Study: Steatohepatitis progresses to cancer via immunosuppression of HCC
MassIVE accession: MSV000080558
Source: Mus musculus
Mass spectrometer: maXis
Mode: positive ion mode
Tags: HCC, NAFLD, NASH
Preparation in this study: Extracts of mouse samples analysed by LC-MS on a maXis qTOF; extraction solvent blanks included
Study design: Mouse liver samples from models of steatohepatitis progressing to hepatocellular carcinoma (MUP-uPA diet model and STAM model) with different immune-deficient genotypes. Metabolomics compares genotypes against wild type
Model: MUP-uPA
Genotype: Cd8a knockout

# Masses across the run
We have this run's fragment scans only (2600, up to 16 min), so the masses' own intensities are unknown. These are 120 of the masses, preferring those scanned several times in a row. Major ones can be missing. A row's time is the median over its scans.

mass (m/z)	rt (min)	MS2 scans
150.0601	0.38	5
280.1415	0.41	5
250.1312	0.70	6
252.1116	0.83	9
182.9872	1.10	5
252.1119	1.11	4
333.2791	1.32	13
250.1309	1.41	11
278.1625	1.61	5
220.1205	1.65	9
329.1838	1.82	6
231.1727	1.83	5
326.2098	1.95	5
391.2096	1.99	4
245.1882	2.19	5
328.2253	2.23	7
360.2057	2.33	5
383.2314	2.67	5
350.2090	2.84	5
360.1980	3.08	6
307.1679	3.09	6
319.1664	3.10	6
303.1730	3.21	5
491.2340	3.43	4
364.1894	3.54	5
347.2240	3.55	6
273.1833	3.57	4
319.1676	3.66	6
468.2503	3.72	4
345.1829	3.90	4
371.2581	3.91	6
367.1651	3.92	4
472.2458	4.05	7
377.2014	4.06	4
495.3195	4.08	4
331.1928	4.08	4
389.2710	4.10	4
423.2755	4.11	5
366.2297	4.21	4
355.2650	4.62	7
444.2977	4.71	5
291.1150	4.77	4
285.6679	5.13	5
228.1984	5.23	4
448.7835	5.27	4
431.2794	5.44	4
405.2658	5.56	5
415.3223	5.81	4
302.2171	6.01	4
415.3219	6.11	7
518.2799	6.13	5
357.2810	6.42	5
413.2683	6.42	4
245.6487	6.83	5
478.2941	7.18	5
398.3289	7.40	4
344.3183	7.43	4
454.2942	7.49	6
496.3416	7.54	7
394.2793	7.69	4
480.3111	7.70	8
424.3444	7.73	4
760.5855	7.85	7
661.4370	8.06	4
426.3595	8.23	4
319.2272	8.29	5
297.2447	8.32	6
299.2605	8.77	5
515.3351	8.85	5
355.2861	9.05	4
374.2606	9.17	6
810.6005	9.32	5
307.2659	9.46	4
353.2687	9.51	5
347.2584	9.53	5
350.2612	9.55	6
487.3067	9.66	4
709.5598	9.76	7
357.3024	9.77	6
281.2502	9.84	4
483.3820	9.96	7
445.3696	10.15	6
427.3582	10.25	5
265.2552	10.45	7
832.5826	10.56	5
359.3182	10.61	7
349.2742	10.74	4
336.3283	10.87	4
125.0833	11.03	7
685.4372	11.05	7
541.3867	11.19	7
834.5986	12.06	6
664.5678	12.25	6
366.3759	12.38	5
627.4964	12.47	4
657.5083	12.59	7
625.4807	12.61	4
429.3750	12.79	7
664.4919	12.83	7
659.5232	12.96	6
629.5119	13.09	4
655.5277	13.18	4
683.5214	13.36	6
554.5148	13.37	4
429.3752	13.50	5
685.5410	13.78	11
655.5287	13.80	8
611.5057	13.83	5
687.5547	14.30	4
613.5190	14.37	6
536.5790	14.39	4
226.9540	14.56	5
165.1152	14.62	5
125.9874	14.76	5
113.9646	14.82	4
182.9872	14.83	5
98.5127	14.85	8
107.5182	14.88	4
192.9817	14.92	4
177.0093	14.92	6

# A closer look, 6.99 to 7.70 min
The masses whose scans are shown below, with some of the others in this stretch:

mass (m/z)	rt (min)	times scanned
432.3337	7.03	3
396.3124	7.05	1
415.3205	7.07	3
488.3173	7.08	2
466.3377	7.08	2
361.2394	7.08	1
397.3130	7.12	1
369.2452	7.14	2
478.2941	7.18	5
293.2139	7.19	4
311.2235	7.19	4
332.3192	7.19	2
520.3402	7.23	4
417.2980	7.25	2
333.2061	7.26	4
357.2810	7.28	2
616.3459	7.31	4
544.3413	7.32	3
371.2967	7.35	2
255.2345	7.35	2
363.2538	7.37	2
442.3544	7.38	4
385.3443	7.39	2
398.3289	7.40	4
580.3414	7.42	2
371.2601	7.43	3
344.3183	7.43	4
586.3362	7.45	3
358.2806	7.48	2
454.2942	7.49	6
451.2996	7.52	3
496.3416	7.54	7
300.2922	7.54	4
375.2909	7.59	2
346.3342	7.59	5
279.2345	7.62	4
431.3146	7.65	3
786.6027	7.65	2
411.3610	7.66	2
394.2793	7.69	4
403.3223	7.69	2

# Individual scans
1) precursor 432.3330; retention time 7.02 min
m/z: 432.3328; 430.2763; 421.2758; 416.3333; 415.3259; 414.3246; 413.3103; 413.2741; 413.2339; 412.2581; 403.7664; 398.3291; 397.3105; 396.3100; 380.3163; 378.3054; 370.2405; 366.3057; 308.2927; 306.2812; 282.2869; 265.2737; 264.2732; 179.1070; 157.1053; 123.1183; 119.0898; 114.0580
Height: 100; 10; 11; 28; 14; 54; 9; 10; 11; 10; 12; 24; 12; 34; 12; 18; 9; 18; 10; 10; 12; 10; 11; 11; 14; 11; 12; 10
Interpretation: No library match. Ranked ion formulas (unconfirmed): C23H46NO6+, score 0.80. If right, neutral C23H45NO6, [M+H]+. Assuming C23H46NO6+: assigned product ions: 414.3246 C23H44NO5+, 396.3100 C23H42NO4+, 308.2927 C20H38NO+, 306.2812 C20H36NO+, 179.1070 C11H15O2+, 123.1183 C9H15+. Neutral losses: 2 H2O to 396.3100.

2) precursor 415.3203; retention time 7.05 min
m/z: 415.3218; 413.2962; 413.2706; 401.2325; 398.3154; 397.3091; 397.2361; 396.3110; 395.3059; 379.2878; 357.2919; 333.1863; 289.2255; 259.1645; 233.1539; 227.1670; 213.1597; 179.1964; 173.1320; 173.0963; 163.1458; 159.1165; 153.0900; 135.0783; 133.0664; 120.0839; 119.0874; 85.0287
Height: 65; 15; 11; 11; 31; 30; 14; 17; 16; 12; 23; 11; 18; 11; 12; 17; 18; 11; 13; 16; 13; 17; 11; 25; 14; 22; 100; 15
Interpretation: Ion formula C27H43O3+; adduct and structure open. This scan alone may not settle the call. Some main peaks are unassigned, so the spectrum may be mixed.

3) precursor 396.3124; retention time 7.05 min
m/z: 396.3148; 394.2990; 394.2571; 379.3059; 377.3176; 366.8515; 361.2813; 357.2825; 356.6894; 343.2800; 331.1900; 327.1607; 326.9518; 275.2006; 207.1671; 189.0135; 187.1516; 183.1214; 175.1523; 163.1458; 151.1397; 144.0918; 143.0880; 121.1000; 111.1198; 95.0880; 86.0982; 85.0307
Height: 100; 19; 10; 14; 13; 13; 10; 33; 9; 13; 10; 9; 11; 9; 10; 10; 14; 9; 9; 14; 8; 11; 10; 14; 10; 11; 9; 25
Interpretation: Tentative composition C23H42NO4+. This scan alone may not settle the call.

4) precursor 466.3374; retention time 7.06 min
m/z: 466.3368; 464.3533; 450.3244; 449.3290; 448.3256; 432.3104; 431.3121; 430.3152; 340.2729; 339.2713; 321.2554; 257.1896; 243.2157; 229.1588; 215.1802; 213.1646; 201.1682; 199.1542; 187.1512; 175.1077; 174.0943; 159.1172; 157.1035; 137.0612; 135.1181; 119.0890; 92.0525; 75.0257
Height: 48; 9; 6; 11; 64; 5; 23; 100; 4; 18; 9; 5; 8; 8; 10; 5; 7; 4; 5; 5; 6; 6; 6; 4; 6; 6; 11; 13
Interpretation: Tentatively CSCCNC(=O)CCC(C)C1CCC2C3CCC4CC(O)CCC4(C)C3CC(O)C12C or a related isomer (C27H47NO3S, [M+H]+). Estimated probability 0.52. Class: Steroids and steroid derivatives.
Chance of each structure for C27H47NO3S [M+H]+: CSCCNC(=O)CCC(C)C1CCC2C3CCC4CC(O)CCC4(C)C3CC(O)C12C: 0.41; CSCCNC(=O)CCC(C)C1CCC2C3C(O)CC4CC(O)CCC4(C)C3CCC12C: 0.21; not listed: 0.38
Peak formulas, by exact mass: 466.3368: C27H48NO3S+ (precursor); 448.3256: C27H46NO2S+ (loss of H2O); 430.3152: C27H44NOS+ (loss of 2 H2O); 321.2554: C24H33+; 257.1896: C18H25O+; 243.2157: C15H31S+; 229.1588: C16H21O+; 201.1682: C12H25S+; 187.1512: C11H23S+; 174.0943: C8H16NOS+; 159.1172: C12H15+; 157.1035: C9H17S+; 135.1181: C10H15+; 119.0890: C6H15S+; 92.0525: C3H10NS+; 75.0257: C3H7S+

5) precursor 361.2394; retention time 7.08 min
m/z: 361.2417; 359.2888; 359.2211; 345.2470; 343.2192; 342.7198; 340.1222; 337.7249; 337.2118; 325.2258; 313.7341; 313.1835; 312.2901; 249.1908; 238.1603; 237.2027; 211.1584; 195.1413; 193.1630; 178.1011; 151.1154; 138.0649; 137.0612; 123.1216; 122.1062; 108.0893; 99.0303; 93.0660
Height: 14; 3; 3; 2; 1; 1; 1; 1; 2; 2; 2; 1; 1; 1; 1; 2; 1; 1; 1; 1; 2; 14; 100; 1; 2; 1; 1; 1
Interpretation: Ion formula C22H33O4+; adduct and structure open. This scan alone may not settle the call. Estimated probability 0.93.
Peak formulas, by exact mass: 137.0612: C8H9O2+

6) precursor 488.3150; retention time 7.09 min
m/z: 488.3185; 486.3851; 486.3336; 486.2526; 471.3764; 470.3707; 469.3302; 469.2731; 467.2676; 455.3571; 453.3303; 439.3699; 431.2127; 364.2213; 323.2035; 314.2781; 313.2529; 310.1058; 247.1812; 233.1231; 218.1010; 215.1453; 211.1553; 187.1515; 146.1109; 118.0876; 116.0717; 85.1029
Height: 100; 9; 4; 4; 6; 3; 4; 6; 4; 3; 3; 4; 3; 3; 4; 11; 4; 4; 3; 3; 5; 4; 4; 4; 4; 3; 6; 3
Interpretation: Comes out with scan 4, and the two masses fit one molecule, C27H47NO3S, as [M+H]+ there and [M+Na]+ here. That would make the ion C27H47NNaO3S+.

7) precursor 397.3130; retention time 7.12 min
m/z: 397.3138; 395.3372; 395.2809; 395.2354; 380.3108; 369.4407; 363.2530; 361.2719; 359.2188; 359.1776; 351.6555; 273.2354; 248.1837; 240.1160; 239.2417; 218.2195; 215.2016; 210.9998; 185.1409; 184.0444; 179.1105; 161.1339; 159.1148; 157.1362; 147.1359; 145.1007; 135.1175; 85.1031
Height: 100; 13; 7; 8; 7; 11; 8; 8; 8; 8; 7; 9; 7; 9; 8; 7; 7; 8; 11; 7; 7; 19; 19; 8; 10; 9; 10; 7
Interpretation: Tentative composition C27H41O2+. This scan alone may not settle the call.

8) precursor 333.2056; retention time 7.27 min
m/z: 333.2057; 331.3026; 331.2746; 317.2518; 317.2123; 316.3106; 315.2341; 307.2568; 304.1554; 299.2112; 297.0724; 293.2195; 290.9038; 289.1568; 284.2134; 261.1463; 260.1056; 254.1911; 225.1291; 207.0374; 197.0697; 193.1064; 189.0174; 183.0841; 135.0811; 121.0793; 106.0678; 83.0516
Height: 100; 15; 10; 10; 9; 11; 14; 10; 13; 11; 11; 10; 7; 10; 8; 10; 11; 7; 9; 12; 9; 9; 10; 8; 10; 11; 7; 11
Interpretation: Ion formula C18H30NaO4+; adduct and structure open. This ion alone may not settle the call.

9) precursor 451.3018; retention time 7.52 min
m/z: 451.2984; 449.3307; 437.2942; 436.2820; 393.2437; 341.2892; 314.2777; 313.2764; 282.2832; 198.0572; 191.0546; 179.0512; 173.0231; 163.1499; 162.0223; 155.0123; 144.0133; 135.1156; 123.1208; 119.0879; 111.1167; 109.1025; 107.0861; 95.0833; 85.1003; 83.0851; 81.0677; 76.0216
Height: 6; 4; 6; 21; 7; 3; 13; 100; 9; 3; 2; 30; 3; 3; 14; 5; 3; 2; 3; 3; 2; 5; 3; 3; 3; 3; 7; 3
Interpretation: Tentative composition C25H43N2O3S+. This scan alone may not settle the call. Estimated probability 0.81.
Chance of each structure for C25H42N2O3S [M+H]+: S-[(2E,6E,10E)-geranylgeranyl]-cysteinylglycine, CC(C)=CCCC(C)=CCCC(C)=CCCC(C)=CCSCC(N)C(=O)NCC(=O)O: 0.27; not listed: 0.73
Peak formulas, by exact mass: 451.2984: C25H43N2O3S+ (precursor); 393.2437: C23H37O3S+ (loss of C2H6N2); 179.0512: C10H11OS+; 162.0223: C5H8NO3S+; 109.1025: C8H13+

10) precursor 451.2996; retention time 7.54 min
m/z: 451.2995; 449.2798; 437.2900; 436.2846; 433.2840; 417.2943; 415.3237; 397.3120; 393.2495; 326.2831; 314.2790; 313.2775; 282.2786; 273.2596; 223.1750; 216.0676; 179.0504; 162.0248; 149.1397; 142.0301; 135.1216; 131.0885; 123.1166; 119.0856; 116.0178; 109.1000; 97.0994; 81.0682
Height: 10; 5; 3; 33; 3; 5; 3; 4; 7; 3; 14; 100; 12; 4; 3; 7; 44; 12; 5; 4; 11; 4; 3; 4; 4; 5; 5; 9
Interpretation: Tentative composition C25H43N2O3S+. This scan alone may not settle the call. Estimated probability 0.79.
Chance of each structure for C25H42N2O3S [M+H]+: S-[(2E,6E,10E)-geranylgeranyl]-cysteinylglycine, CC(C)=CCCC(C)=CCCC(C)=CCCC(C)=CCSCC(N)C(=O)NCC(=O)O: 0.27; not listed: 0.73
Peak formulas, by exact mass: 451.2995: C25H43N2O3S+ (precursor); 393.2495: C23H37O3S+ (loss of C2H6N2); 282.2786: C18H36NO+; 116.0178: C4H6NOS+; 109.1000: C8H13+; 97.0994: C7H13+; 81.0682: C6H9+

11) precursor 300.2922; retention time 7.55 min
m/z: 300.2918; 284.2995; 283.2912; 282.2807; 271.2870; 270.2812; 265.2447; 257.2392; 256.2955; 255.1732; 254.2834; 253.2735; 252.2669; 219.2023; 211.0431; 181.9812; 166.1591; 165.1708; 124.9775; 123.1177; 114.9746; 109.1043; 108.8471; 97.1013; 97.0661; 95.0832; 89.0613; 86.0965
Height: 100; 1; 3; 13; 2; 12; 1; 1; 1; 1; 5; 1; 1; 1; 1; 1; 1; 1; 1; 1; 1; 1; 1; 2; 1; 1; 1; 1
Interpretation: Likely formula C18H37NO2 ([M+H]+, ion C18H38NO2+). Estimated probability 0.74.
Peak formulas, by exact mass: 300.2918: C18H38NO2+ (precursor); 282.2807: C18H36NO+ (loss of H2O); 270.2812: C17H36NO+ (loss of CH2O); 254.2834: C17H36N+ (loss of CH2O2); 252.2669: C17H34N+ (loss of CH4O2); 123.1177: C9H15+; 97.1013: C7H13+; 97.0661: C6H9O+; 86.0965: C5H12N+

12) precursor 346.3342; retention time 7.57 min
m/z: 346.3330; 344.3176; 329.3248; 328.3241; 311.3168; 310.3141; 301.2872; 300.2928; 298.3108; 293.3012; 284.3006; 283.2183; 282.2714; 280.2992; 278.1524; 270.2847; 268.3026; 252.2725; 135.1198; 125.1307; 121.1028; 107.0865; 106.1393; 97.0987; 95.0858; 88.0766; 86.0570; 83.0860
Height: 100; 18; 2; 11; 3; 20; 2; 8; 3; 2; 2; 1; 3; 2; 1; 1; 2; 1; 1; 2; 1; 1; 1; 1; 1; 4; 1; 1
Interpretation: Likely formula C20H43NO3 ([M+H]+, ion C20H44NO3+).

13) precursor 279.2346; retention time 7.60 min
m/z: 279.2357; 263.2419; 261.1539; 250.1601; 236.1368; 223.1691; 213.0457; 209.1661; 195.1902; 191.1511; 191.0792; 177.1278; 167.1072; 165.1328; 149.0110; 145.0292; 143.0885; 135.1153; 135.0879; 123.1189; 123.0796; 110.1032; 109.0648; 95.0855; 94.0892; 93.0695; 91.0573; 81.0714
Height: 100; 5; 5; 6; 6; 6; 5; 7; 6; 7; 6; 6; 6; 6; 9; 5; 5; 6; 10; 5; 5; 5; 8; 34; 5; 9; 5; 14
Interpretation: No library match. Ranked ion formulas (unconfirmed): C18H31O2+, score 0.18. Neutral losses: C4H8 to 223.1691. By mass alone: 81.0714 C6H9+.

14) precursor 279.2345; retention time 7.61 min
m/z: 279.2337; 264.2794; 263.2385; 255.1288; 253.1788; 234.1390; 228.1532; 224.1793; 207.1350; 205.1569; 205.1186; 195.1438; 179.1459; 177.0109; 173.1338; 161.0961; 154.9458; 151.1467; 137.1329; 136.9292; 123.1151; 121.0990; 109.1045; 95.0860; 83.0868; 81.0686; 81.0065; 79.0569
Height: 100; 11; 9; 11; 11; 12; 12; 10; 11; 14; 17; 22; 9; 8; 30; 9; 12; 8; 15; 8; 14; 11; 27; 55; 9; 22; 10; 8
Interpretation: Tentative composition C18H31O2+.

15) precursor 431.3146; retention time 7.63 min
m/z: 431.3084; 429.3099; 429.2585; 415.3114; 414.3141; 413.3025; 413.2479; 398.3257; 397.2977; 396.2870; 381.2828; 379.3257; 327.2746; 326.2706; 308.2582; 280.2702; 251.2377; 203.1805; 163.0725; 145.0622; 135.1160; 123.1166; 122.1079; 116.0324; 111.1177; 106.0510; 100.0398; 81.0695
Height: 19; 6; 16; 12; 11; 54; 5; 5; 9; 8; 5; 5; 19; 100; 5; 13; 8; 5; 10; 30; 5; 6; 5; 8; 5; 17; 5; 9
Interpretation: Tentative composition C22H43N2O6+. This scan alone may not settle the call. Estimated probability 0.70.
Peak formulas, by exact mass: 431.3084: C22H43N2O6+ (precursor); 413.3025: C22H41N2O5+ (loss of H2O); 326.2706: C19H36NO3+; 308.2582: C19H34NO2+; 251.2377: C17H31O+; 203.1805: C15H23+; 163.0725: C5H11N2O4+; 145.0622: C5H9N2O3+; 135.1160: C10H15+; 123.1166: C9H15+; 116.0324: C4H6NO3+; 111.1177: C8H15+; 106.0510: C3H8NO3+; 100.0398: C4H6NO2+; 81.0695: C6H9+

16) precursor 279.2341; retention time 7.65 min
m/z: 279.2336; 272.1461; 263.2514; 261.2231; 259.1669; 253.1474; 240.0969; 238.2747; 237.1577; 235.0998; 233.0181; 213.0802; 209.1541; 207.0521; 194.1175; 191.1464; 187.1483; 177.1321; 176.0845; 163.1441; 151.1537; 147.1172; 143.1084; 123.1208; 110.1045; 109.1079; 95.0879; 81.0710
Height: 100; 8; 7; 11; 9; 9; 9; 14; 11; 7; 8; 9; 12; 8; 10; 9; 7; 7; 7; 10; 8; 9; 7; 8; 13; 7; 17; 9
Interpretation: Tentative composition C18H31O2+.

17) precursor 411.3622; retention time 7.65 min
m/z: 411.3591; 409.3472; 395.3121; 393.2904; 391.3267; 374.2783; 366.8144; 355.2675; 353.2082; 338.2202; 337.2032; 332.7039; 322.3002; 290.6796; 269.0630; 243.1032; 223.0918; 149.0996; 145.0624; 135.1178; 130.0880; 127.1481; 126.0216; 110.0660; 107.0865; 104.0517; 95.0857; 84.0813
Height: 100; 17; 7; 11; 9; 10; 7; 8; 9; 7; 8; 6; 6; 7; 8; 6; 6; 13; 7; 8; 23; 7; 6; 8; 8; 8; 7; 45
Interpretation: Ion formula C24H47N2O3+; adduct and structure open. This scan alone may not settle the call.

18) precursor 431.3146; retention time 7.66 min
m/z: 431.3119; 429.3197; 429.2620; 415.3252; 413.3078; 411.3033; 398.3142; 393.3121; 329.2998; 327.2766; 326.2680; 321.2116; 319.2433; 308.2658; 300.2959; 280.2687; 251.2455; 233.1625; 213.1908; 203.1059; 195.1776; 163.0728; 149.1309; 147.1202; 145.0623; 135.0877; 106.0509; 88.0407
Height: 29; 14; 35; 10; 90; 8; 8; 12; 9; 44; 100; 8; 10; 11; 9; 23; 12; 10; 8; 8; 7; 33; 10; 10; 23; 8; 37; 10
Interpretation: Tentative composition C22H43N2O6+. This scan alone may not settle the call. Estimated probability 0.70.
Peak formulas, by exact mass: 431.3119: C22H43N2O6+ (precursor); 326.2680: C19H36NO3+; 251.2455: C16H31N2+; 203.1059: C13H15O2+; 163.0728: C5H11N2O4+; 149.1309: C11H17+; 145.0623: C5H9N2O3+; 106.0509: C3H8NO3+; 88.0407: C3H6NO2+

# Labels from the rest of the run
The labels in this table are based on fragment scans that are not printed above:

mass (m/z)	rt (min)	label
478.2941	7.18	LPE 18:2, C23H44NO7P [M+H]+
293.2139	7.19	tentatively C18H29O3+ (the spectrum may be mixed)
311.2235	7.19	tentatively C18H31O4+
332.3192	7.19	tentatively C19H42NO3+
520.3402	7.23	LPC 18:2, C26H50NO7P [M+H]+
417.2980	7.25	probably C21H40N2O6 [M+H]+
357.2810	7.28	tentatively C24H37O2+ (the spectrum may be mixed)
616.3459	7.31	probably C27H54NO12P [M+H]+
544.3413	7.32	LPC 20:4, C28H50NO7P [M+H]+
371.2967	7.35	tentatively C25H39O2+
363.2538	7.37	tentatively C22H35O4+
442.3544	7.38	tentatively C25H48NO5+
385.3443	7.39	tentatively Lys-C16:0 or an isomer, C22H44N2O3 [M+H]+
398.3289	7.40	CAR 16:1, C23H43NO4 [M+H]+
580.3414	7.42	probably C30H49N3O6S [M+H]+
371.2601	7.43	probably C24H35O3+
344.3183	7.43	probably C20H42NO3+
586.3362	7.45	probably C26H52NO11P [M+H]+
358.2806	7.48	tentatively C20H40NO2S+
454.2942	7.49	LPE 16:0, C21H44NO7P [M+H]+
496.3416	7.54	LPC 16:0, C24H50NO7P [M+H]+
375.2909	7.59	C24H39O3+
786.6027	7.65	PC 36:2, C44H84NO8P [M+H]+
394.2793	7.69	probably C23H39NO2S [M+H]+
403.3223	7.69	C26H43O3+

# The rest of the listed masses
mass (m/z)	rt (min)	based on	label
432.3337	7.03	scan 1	unknown
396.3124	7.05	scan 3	tentatively C23H42NO4+
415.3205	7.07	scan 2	probably C27H43O3+ (the spectrum may be mixed)
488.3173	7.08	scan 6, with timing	probably [M+Na]+ of the molecule that gives 466.3377 (C27H47NO3S)
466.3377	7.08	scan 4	tentatively CSCCNC(=O)CCC(C)C1CCC2C3CCC4CC(O)CCC4(C)C3CC(O)C12C or an isomer, C27H47NO3S [M+H]+
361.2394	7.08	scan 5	probably C22H33O4+
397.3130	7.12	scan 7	tentatively C27H41O2+
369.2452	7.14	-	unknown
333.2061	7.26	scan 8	probably C18H30NaO4+
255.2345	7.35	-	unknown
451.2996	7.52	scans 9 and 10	tentatively C25H43N2O3S+
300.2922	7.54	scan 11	probably C18H37NO2 [M+H]+
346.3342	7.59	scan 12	probably C20H43NO3 [M+H]+
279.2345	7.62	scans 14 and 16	tentatively C18H31O2+
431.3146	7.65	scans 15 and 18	tentatively C22H43N2O6+
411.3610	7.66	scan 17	probably C24H47N2O3+

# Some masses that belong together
- At 7.08 min, 2 masses probably come from one molecule, tentatively CSCCNC(=O)CCC(C)C1CCC2C3CCC4CC(O)CCC4(C)C3CC(O)C12C or an isomer (C27H47NO3S): 466.3377 [M+H]+ and 488.3173 [M+Na]+.